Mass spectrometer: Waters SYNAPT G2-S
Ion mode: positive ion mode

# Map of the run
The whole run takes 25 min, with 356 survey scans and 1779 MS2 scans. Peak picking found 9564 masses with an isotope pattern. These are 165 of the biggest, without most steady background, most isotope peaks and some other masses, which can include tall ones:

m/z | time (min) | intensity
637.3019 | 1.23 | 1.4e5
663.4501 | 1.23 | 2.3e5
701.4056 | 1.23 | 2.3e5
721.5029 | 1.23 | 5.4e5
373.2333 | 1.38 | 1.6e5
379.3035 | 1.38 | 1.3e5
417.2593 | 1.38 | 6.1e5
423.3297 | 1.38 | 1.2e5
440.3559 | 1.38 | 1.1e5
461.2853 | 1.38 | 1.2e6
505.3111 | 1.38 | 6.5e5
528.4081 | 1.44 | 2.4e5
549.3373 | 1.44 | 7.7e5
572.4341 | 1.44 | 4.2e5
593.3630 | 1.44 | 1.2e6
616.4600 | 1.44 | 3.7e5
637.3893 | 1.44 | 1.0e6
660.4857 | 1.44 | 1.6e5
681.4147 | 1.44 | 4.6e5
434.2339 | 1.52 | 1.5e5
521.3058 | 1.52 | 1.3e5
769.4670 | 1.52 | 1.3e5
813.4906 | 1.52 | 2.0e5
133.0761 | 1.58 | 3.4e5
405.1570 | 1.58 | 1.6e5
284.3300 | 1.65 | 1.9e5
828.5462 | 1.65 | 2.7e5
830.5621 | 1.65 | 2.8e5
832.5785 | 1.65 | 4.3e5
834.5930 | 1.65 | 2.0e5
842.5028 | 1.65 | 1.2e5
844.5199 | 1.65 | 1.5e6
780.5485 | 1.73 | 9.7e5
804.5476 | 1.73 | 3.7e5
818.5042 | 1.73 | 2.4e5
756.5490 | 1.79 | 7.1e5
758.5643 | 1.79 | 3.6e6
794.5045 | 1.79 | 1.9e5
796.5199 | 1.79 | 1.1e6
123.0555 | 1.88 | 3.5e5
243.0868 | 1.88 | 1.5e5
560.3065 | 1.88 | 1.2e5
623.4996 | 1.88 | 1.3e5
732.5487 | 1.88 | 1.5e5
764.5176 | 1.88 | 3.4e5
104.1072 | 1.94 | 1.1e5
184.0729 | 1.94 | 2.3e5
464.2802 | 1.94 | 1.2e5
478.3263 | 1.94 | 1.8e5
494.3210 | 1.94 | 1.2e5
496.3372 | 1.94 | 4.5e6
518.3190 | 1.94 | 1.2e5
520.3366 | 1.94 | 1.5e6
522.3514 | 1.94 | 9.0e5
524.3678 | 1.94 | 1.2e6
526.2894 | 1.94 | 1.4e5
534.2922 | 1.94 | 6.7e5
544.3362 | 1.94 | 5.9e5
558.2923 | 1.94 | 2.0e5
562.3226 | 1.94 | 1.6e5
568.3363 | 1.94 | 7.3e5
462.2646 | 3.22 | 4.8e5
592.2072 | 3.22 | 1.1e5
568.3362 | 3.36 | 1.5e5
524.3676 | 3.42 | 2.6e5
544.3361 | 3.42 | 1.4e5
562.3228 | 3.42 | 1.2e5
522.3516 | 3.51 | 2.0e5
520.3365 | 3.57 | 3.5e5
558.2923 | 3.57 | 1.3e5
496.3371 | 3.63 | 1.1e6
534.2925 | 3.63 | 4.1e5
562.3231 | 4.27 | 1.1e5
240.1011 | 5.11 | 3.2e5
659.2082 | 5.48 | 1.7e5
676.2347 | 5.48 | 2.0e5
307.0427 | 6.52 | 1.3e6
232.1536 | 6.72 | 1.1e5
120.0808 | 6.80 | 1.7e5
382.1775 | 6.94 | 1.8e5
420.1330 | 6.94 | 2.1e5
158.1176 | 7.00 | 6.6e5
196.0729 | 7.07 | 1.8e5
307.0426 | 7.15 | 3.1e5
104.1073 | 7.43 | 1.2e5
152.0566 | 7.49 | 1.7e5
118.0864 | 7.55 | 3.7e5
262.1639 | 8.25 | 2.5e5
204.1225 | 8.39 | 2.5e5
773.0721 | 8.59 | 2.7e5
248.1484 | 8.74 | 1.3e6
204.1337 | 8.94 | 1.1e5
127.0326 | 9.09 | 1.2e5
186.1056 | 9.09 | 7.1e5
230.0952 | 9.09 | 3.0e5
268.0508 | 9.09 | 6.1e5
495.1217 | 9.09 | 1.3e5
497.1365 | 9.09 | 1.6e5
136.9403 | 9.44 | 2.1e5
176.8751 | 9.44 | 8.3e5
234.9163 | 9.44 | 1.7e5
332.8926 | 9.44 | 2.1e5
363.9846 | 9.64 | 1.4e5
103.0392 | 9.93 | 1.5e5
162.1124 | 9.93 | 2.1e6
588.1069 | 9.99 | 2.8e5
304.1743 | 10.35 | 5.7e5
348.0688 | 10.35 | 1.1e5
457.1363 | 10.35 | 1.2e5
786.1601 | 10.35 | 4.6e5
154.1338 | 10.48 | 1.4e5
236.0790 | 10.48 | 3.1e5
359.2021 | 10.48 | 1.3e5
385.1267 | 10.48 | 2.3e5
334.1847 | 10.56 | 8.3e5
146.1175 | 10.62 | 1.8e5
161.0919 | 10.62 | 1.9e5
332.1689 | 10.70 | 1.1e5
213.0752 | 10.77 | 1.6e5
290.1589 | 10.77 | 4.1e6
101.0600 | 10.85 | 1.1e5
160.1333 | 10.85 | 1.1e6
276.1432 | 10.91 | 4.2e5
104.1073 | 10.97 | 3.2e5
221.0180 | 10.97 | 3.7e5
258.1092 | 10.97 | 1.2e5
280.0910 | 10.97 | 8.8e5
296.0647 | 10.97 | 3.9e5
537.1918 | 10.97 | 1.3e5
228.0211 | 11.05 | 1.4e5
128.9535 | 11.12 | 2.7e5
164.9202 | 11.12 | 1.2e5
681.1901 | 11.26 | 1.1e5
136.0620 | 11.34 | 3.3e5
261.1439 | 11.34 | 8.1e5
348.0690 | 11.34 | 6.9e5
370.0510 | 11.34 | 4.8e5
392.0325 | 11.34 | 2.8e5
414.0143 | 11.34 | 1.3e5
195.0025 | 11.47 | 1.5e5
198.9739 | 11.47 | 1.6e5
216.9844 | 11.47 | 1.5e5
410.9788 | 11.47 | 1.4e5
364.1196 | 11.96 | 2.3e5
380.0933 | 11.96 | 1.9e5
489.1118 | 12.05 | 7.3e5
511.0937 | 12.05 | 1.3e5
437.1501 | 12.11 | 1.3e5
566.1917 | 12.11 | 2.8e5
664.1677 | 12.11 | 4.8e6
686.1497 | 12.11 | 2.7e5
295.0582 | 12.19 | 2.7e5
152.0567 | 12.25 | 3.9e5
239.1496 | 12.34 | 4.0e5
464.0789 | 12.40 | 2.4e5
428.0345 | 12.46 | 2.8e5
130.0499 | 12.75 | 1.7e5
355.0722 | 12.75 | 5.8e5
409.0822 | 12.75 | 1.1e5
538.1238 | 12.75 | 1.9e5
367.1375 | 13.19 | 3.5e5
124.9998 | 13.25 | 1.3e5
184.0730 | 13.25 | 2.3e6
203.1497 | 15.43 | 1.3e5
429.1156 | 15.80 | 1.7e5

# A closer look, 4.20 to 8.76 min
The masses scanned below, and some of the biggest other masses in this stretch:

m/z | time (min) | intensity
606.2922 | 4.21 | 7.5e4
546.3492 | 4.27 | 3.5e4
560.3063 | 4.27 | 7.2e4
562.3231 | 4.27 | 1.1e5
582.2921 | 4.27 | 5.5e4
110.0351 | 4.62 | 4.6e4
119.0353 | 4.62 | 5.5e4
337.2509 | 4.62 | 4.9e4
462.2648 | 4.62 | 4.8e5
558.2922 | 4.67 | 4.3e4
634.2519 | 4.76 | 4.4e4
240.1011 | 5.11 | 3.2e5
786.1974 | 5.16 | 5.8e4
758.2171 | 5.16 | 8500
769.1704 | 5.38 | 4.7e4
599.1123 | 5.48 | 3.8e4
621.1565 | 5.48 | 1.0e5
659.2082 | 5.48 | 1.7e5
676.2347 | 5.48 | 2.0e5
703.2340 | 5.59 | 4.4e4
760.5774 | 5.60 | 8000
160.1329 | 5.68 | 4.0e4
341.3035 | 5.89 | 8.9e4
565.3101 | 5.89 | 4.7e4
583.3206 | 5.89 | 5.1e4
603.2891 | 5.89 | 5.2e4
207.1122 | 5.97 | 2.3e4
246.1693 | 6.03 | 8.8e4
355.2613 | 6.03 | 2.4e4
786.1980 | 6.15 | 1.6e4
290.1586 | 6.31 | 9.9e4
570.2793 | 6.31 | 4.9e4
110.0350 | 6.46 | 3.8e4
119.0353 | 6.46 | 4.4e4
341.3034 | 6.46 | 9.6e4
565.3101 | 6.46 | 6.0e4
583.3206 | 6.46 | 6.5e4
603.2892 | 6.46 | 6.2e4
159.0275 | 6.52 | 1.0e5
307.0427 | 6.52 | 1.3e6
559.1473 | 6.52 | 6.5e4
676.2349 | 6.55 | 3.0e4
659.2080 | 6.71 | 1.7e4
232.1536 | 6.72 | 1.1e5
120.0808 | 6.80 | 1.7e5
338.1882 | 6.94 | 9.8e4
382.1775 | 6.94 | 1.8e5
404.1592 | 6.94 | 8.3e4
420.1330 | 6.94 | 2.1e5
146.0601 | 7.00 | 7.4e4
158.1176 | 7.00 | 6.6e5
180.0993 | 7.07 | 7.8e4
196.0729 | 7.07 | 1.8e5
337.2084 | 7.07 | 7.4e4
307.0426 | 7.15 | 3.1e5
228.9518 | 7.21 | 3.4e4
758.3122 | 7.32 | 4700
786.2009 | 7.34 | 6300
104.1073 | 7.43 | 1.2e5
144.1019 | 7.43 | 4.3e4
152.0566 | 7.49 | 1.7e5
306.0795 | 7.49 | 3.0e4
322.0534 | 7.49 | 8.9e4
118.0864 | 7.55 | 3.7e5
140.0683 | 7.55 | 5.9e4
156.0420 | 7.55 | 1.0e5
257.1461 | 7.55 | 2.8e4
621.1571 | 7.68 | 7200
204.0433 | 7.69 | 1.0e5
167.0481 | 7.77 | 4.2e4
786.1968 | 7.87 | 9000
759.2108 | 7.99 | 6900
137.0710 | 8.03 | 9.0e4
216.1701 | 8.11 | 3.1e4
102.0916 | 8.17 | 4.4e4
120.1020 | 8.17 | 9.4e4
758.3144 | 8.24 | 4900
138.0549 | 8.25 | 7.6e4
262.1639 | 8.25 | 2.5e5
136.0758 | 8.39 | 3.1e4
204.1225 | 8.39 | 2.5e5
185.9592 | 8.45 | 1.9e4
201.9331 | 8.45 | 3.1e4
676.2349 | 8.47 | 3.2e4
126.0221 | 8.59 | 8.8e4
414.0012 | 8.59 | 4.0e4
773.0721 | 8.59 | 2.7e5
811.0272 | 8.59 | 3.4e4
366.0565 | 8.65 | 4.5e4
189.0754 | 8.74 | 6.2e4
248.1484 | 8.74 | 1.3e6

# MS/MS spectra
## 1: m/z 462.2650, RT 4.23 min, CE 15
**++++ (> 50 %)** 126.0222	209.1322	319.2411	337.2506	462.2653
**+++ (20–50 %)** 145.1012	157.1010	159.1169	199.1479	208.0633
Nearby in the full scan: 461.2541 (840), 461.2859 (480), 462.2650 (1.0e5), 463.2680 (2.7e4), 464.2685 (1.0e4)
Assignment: Best ion formula, uncertain: C26H40NO4S+. Confidence 0.64.
Peaks: m/z 462.2653 C26H40NO4S+ precursor | m/z 319.2411 C24H31+ | m/z 209.1322 C16H17+ | m/z 208.0633 C7H14NO4S+ | m/z 199.1479 C15H19+ | m/z 159.1169 C12H15+ | m/z 157.1010 C12H13+ | m/z 145.1012 C11H13+ | m/z 126.0222 C2H8NO3S+

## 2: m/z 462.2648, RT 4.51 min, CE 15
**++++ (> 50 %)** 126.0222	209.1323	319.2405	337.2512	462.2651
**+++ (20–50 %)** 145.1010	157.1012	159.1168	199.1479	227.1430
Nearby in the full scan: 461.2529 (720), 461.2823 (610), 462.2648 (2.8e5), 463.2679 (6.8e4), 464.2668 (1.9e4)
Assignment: Best ion formula, uncertain: C26H40NO4S+. Confidence 0.64.
Peaks: m/z 462.2651 C26H40NO4S+ precursor | m/z 227.1430 C16H19O+ | m/z 209.1323 C16H17+ | m/z 199.1479 C15H19+ | m/z 159.1168 C12H15+ | m/z 157.1012 C12H13+ | m/z 145.1010 C11H13+ | m/z 126.0222 C2H8NO3S+

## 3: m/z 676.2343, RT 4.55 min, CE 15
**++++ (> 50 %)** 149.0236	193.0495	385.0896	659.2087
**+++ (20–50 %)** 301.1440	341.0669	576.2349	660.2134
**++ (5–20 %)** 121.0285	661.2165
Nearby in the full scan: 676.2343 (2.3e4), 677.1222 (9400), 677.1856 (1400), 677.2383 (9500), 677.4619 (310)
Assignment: No confident match or formula.

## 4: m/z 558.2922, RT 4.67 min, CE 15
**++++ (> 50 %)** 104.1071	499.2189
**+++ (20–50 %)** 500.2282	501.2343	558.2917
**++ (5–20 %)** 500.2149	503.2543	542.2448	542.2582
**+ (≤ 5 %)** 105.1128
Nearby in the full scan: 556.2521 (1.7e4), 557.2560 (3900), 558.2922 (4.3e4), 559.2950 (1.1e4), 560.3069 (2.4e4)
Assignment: Likely the lipid LPC 18:2 (C26H50NO7P, [M+K]+). This ion alone may not settle the call. Confidence 0.80.
Peaks: m/z 558.2917 C26H50KNO7P+ precursor | m/z 503.2543 C23H45KO7P+ loss of C3H5N | m/z 104.1071 C5H14NO+

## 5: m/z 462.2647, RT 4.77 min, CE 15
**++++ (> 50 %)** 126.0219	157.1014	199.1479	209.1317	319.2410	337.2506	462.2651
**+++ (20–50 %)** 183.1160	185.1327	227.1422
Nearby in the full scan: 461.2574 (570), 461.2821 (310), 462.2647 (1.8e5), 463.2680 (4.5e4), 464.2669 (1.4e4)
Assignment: Best ion formula, uncertain: C26H40NO4S+. Confidence 0.64.
Peaks: m/z 462.2651 C26H40NO4S+ precursor | m/z 319.2410 C24H31+ | m/z 227.1422 C16H19O+ | m/z 209.1317 C16H17+ | m/z 199.1479 C15H19+ | m/z 185.1327 C14H17+ | m/z 183.1160 C14H15+ | m/z 157.1014 C12H13+ | m/z 126.0219 C2H8NO3S+

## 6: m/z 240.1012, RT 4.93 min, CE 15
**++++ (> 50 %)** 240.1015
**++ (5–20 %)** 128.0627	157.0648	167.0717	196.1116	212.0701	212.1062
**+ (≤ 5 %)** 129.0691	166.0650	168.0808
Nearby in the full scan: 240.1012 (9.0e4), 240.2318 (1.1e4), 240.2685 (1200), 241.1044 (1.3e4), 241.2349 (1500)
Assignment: Best ion formula, uncertain: C15H14NO2+. Confidence 0.54.
Structure candidates for C15H13NO2 [M+H]+, most likely first: 4-(6,7-dihydro-5H-cyclopenta[b]pyridin-3-yl)benzoic acid, O=C(O)c1ccc(-c2cnc3c(c2)CCC3)cc1 0.06 | 5-(2,3-dihydro-1H-inden-5-yl)pyridine-3-carboxylic acid, O=C(O)c1cncc(-c2ccc3c(c2)CCC3)c1 0.05 | none of these 0.89
Peaks: m/z 240.1015 C15H14NO2+ precursor | m/z 212.1062 C14H14NO+ loss of CO | m/z 212.0701 C13H10NO2+ loss of C2H4 | m/z 196.1116 C14H14N+ loss of CO2 | m/z 168.0808 C12H10N+ loss of C3H4O2 | m/z 166.0650 C12H8N+ loss of C3H6O2 | m/z 157.0648 C11H9O+ loss of C4H5NO | m/z 129.0691 C10H9+ | m/z 128.0627 C10H8+•

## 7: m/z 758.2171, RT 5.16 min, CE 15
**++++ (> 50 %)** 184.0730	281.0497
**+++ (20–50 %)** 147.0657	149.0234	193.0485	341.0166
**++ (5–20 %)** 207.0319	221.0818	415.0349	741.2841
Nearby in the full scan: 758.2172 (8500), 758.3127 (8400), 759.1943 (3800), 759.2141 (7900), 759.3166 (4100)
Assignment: Reads as siloxane background ion. A better scan would help confirm this. Confidence 0.93. The spectrum may be mixed.

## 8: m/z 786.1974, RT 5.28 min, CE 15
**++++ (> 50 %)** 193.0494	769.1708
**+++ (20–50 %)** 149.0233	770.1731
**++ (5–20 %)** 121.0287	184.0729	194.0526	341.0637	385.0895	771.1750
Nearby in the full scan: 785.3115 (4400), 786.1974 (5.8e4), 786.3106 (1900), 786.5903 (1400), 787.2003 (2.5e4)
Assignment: Best ion formula, uncertain: C40H36NO16+. Confidence 0.84.
Peaks: m/z 121.0287 C7H5O2+

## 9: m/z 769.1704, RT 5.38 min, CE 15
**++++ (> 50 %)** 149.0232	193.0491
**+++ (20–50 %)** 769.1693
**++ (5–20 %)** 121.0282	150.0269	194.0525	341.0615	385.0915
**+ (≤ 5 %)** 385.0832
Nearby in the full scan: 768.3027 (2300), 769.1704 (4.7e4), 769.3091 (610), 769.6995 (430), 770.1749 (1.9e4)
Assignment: [M+H]+ of C40H32O16; best candidate, uncertain: O=C1OCCOC(=O)c2ccc(cc2)C(=O)OCCOC(=O)c2ccc(cc2)C(=O)OCCOC(=O)c2ccc(cc2)C(=O)OCCOC(=O)c2ccc1cc2. Confidence 0.54.
Structure candidates for C40H32O16 [M+H]+, most likely first: O=C1OCCOC(=O)c2ccc(cc2)C(=O)OCCOC(=O)c2ccc(cc2)C(=O)OCCOC(=O)c2ccc(cc2)C(=O)OCCOC(=O)c2ccc1cc2 0.54 | none of these 0.46
Peaks: m/z 769.1693 C40H33O16+ precursor | m/z 385.0915 C20H17O8+ | m/z 121.0282 C7H5O2+

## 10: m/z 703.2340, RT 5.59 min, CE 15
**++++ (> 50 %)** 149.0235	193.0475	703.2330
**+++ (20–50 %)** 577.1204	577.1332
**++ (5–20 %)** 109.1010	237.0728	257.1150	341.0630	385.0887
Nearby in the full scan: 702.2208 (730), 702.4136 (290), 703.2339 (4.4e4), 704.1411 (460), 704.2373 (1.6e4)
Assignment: Small ions: 109.1010 C8H13+.

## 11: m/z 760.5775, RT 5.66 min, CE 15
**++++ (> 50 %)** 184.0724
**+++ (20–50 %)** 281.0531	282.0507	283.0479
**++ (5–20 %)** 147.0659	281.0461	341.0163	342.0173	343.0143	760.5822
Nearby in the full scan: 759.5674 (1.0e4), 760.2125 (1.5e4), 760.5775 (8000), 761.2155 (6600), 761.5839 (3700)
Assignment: Likely formula C42H82NO8P ([M+H]+, ion C42H83NO8P+). Confidence 0.87. Class: Glycerophospholipids. A better scan would help confirm this. The spectrum may be mixed.
Peaks: m/z 760.5822 C42H83NO8P+ precursor | m/z 184.0724 C5H15NO4P+ | m/z 147.0659 C6H11O4+

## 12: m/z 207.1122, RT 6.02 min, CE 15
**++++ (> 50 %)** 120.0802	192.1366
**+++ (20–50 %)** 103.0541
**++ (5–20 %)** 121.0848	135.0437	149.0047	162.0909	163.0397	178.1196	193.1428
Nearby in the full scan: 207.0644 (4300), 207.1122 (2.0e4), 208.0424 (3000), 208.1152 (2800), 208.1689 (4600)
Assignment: Precursor loses CH3NO to 162.0909. Small ions: 120.0802 C8H10N+, 103.0541 C8H7+.

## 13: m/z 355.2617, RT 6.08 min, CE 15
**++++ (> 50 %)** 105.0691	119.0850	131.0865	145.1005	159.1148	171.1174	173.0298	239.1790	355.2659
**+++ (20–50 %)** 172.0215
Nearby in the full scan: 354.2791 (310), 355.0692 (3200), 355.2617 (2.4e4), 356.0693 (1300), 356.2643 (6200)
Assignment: Small ions: 171.1174 C13H15+, 119.0850 C9H11+.

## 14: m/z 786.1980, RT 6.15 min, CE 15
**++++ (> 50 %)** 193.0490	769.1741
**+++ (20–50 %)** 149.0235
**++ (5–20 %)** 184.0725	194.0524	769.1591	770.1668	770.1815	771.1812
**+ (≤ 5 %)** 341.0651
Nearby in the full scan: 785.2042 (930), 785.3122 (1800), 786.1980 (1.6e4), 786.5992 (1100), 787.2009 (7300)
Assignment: [M+NH4]+ of C40H32O16; best candidate, uncertain: O=C1OCCOC(=O)c2ccc(cc2)C(=O)OCCOC(=O)c2ccc(cc2)C(=O)OCCOC(=O)c2ccc(cc2)C(=O)OCCOC(=O)c2ccc1cc2. Confidence 0.51.
Structure candidates for C40H32O16 [M+NH4]+, most likely first: O=C1OCCOC(=O)c2ccc(cc2)C(=O)OCCOC(=O)c2ccc(cc2)C(=O)OCCOC(=O)c2ccc(cc2)C(=O)OCCOC(=O)c2ccc1cc2 0.51 | none of these 0.49
Peaks: m/z 770.1815 C40H34O16+• | m/z 769.1741 C40H33O16+ loss of NH3 | m/z 341.0651 C18H13O7+

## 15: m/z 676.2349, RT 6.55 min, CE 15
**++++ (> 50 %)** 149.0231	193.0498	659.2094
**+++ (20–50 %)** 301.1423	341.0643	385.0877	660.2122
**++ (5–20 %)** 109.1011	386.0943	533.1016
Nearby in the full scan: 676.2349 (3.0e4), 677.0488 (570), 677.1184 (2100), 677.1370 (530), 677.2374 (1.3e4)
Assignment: Small ions: 109.1011 C8H13+.

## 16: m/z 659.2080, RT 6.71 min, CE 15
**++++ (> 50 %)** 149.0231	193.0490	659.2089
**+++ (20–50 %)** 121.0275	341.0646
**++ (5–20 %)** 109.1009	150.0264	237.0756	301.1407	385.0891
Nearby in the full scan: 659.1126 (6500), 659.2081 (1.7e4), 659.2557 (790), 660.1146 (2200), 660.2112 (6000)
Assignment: Small ions: 109.1009 C8H13+.

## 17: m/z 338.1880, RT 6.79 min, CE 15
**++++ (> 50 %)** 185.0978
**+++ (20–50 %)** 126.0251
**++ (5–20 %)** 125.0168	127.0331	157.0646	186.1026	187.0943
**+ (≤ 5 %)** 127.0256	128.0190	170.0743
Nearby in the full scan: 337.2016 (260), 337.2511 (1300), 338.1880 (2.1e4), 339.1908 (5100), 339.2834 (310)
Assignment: Candidate ion formulas, none certain: C17H28N3O2S+, score 0.70. If right, neutral C17H27N3O2S, [M+H]+. If C17H28N3O2S+: fragment formulas: 157.0646 C11H9O+, 127.0331 C5H7N2S+, 125.0168 C5H5N2S+.

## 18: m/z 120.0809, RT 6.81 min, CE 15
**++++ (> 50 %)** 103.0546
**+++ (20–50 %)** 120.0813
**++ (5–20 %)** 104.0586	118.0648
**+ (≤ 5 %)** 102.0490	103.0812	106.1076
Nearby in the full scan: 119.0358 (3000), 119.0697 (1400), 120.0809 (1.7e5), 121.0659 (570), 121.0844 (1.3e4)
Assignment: Precursor loses NH3 to 103.0546. Small ions: 118.0648 C8H8N+, 103.0546 C8H7+.

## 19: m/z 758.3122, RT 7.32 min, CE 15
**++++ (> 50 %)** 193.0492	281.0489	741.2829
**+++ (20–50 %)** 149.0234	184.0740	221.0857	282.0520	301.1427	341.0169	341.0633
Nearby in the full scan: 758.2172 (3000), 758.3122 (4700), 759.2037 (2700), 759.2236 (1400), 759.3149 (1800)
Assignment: No annotation. The spectrum may be mixed.

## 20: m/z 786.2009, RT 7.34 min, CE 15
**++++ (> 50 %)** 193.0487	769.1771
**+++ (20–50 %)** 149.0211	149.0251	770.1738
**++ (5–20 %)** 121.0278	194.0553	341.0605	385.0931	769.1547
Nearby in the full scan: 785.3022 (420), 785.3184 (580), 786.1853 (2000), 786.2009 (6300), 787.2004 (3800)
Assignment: Best ion formula, uncertain: C40H36NO16+. Confidence 0.84.
Peaks: m/z 770.1738 C39H32NO16+ loss of CH4 | m/z 769.1771 C40H33O16+ loss of NH3 | m/z 385.0931 C20H17O8+ | m/z 121.0278 C7H5O2+

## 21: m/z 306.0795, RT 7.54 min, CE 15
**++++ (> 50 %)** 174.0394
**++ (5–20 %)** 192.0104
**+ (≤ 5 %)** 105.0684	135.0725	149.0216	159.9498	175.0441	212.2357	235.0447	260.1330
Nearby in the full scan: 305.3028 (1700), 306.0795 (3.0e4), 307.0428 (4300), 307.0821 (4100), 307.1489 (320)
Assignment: Candidate ion formulas, none certain: C11H16NO9+, score 0.10. Precursor loses C5H8O4 to 174.0394.

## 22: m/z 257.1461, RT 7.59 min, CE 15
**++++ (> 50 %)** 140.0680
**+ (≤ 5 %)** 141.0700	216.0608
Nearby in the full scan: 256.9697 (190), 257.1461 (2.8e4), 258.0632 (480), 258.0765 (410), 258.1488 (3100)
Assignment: Best ion formula, uncertain: C10H22N2NaO4+. Confidence 0.84.
Peaks: m/z 140.0680 C5H11NNaO2+

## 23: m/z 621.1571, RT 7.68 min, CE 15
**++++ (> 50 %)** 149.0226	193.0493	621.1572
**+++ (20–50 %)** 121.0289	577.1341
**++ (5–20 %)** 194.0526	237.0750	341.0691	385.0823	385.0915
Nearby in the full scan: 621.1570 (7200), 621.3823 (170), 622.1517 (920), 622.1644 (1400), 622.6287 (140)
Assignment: [M+H]+ of C32H28O13; best candidate, uncertain: O=C1OCCOCCOC(=O)c2ccc(cc2)C(=O)OCCOC(=O)c2ccc(cc2)C(=O)OCCOC(=O)c2ccc1cc2. Confidence 0.54.
Structure candidates for C32H28O13 [M+H]+, most likely first: O=C1OCCOCCOC(=O)c2ccc(cc2)C(=O)OCCOC(=O)c2ccc(cc2)C(=O)OCCOC(=O)c2ccc1cc2 0.54 | none of these 0.46
Peaks: m/z 621.1572 C32H29O13+ precursor | m/z 577.1341 C30H25O12+ loss of C2H4O | m/z 385.0915 C20H17O8+ | m/z 237.0750 C12H13O5+ | m/z 121.0289 C7H5O2+

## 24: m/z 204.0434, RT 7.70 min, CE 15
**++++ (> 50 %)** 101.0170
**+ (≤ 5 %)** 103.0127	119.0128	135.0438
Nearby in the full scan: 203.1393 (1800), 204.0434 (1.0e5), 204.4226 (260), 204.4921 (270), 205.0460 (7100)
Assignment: Candidate ion formulas, none certain: C6H10N3O3S+, score 0.21.

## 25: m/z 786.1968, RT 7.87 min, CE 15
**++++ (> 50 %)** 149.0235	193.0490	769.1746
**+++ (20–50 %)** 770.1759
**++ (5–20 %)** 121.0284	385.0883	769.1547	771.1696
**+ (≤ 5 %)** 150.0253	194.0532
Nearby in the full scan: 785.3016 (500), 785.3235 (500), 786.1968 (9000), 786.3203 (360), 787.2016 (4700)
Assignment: [M+NH4]+ of C40H32O16; best candidate, uncertain: O=C1OCCOC(=O)c2ccc(cc2)C(=O)OCCOC(=O)c2ccc(cc2)C(=O)OCCOC(=O)c2ccc(cc2)C(=O)OCCOC(=O)c2ccc1cc2. Confidence 0.52.
Structure candidates for C40H32O16 [M+NH4]+, most likely first: O=C1OCCOC(=O)c2ccc(cc2)C(=O)OCCOC(=O)c2ccc(cc2)C(=O)OCCOC(=O)c2ccc(cc2)C(=O)OCCOC(=O)c2ccc1cc2 0.52 | none of these 0.48
Peaks: m/z 769.1746 C40H33O16+ loss of NH3 | m/z 121.0284 C7H5O2+

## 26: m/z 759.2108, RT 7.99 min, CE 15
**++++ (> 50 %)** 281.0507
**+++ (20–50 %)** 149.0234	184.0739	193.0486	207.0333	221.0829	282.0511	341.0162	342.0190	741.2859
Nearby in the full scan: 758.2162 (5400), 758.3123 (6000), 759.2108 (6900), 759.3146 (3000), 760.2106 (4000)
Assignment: Not annotated. The spectrum may be mixed.

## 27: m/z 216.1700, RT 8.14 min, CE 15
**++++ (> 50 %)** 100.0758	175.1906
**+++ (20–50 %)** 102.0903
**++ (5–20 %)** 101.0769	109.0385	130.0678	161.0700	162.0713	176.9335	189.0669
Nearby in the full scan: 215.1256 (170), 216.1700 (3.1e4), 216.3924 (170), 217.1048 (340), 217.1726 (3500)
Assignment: Small ions: 100.0758 C5H10NO+.

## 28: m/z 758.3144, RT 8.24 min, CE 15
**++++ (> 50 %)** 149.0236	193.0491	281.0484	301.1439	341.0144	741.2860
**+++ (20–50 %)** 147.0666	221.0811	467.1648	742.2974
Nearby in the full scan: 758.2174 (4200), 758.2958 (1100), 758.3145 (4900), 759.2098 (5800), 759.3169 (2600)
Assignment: Candidate ion formulas, none certain: C29H49N7NaO15+, score 0.15. Small ions: 147.0666 C7H7N4+. The spectrum may be mixed.

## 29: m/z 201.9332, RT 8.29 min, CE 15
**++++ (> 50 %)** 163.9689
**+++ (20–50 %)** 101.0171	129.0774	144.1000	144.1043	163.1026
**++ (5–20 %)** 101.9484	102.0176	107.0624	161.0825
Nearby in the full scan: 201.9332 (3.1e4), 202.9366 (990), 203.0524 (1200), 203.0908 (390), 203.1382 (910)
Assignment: Not annotated.

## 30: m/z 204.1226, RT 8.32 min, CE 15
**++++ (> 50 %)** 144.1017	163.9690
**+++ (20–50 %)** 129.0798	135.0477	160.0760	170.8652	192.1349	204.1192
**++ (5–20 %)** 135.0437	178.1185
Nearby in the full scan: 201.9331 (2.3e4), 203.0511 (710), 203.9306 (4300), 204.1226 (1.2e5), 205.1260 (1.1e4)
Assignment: Best ion formula, uncertain: C9H18NO4+. A better scan would help confirm this. Much of the strong signal is not assigned to this ion.

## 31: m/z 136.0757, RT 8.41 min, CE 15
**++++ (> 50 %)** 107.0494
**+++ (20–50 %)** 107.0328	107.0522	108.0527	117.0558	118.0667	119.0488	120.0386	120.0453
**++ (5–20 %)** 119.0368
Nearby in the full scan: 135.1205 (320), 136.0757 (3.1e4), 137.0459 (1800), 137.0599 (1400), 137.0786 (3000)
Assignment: Precursor loses H2O to 118.0667. Small ions: 107.0494 C7H7O+.

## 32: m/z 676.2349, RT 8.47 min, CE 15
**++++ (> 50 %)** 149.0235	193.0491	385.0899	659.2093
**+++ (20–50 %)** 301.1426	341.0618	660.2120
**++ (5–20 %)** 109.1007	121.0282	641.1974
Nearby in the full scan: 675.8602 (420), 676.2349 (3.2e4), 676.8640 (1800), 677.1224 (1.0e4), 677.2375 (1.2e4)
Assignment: Small ions: 109.1007 C8H13+.

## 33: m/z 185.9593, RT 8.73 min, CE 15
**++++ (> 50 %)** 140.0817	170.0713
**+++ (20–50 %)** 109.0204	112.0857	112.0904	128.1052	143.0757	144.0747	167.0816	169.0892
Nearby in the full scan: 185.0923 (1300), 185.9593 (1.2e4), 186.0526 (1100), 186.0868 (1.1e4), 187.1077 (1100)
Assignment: No annotation. The spectrum may be mixed.

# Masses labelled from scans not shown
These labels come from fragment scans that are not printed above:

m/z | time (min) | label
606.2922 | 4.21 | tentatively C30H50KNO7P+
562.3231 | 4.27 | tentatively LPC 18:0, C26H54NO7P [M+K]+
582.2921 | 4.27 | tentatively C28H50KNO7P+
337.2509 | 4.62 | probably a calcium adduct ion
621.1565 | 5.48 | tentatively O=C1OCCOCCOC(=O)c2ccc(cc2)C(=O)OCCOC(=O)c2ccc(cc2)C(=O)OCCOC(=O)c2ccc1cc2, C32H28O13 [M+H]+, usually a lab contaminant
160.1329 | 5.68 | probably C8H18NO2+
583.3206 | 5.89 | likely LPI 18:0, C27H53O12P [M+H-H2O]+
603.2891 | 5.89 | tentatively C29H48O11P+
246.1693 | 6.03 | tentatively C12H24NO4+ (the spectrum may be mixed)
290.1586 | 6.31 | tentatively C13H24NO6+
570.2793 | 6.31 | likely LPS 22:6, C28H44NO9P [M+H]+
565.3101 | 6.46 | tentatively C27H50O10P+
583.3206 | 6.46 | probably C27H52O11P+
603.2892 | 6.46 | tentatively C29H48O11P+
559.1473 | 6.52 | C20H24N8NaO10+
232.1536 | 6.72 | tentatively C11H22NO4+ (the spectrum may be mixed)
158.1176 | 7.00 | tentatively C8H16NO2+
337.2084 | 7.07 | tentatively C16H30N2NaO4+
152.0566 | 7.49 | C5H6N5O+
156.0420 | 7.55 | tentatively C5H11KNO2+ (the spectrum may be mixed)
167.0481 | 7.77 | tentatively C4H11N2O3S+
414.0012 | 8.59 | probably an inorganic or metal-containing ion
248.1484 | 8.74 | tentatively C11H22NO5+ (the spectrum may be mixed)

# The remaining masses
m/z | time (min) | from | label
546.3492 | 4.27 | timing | probably [M+Na]+ of the molecule that gives 562.3231 (tentatively LPC 18:0)
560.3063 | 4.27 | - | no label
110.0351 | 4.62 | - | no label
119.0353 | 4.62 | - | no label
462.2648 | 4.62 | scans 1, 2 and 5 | tentatively C26H40NO4S+
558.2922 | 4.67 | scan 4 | likely LPC 18:2, C26H50NO7P [M+K]+
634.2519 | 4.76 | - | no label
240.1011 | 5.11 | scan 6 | tentatively C15H14NO2+
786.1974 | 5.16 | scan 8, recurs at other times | tentatively C40H36NO16+ (perhaps background, or a peak's tail)
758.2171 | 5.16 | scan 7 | probably a siloxane background ion
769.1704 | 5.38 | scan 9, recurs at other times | tentatively O=C1OCCOC(=O)c2ccc(cc2)C(=O)OCCOC(=O)c2ccc(cc2)C(=O)OCCOC(=O)c2ccc(cc2)C(=O)OCCOC(=O)c2ccc1cc2, C40H32O16 [M+H]+, usually a lab contaminant (perhaps background, or a peak's tail)
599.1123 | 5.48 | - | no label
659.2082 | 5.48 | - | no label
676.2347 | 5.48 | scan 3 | no label
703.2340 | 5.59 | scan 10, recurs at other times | no label (perhaps background, or a peak's tail)
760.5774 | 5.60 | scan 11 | probably C42H82NO8P [M+H]+ (the spectrum may be mixed)
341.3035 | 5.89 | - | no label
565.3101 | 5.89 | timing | probably [M+H-2H2O]+ of the molecule that gives 583.3206 (likely LPI 18:0)
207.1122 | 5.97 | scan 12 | no label
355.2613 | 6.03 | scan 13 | no label
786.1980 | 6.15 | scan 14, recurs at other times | tentatively O=C1OCCOC(=O)c2ccc(cc2)C(=O)OCCOC(=O)c2ccc(cc2)C(=O)OCCOC(=O)c2ccc(cc2)C(=O)OCCOC(=O)c2ccc1cc2, C40H32O16 [M+NH4]+, usually a lab contaminant (perhaps background, or a peak's tail)
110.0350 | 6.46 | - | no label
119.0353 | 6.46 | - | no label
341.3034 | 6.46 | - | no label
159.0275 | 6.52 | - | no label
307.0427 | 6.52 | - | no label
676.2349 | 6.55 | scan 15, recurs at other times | no label (perhaps background, or a peak's tail)
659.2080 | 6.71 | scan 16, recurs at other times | no label (perhaps background, or a peak's tail)
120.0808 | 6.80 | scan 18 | no label
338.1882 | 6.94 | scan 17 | no label
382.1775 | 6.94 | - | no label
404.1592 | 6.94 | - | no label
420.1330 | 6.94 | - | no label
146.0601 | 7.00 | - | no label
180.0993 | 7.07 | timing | probably [M+Na]+ of the molecule that gives 158.1176 (tentatively C8H15NO2)
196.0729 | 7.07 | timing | probably [M+K]+ of the molecule that gives 158.1176 (tentatively C8H15NO2)
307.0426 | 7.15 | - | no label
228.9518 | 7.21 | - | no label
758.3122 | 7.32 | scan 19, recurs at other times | no label (perhaps background, or a peak's tail)
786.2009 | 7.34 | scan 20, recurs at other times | tentatively C40H36NO16+ (perhaps background, or a peak's tail)
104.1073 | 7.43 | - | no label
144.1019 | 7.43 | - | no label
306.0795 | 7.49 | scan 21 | no label
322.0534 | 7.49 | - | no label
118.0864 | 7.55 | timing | probably [M+H]+ of the molecule that gives 156.0420 (tentatively C5H11NO2)
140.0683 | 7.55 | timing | probably [M+Na]+ of the molecule that gives 156.0420 (tentatively C5H11NO2)
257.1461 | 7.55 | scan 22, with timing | probably [2M+Na]+ of the molecule that gives 156.0420 (tentatively C5H11NO2)
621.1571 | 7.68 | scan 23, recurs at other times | tentatively O=C1OCCOCCOC(=O)c2ccc(cc2)C(=O)OCCOC(=O)c2ccc(cc2)C(=O)OCCOC(=O)c2ccc1cc2, C32H28O13 [M+H]+, usually a lab contaminant (perhaps background, or a peak's tail)
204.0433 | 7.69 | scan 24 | no label
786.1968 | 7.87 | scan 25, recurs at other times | tentatively O=C1OCCOC(=O)c2ccc(cc2)C(=O)OCCOC(=O)c2ccc(cc2)C(=O)OCCOC(=O)c2ccc(cc2)C(=O)OCCOC(=O)c2ccc1cc2, C40H32O16 [M+NH4]+, usually a lab contaminant (perhaps background, or a peak's tail)
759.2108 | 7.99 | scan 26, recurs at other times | no label (perhaps background, or a peak's tail)
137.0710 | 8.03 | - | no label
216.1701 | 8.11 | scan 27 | no label
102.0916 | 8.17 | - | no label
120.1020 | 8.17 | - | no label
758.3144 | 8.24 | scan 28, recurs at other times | no label (perhaps background, or a peak's tail)
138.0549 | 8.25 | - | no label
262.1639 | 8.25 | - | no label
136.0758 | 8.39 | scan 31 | no label
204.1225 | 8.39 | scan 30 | tentatively C9H18NO4+ (the spectrum may be mixed)
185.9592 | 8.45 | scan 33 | no label
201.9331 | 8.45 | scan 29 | no label
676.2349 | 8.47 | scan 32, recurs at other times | no label (perhaps background, or a peak's tail)
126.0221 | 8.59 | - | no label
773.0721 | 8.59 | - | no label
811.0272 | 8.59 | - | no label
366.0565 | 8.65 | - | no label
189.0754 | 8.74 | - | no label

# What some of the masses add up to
- At 4.27 min, 2 masses probably come from one molecule, tentatively LPC 18:0 (C26H54NO7P): 562.3231 [M+K]+ and 546.3492 [M+Na]+.
- At 5.89 min, 2 masses probably come from one molecule, likely LPI 18:0 (C27H53O12P): 583.3206 [M+H-H2O]+ and 565.3101 [M+H-2H2O]+.
- At 7.00 min, 3 masses probably come from one molecule, C8H15NO2: 158.1176 [M+H]+, 180.0993 [M+Na]+ and 196.0729 [M+K]+.
- At 7.55 min, 4 masses probably come from one molecule, C5H11NO2: 156.0420 [M+K]+, 118.0864 [M+H]+, 140.0683 [M+Na]+ and 257.1461 [2M+Na]+.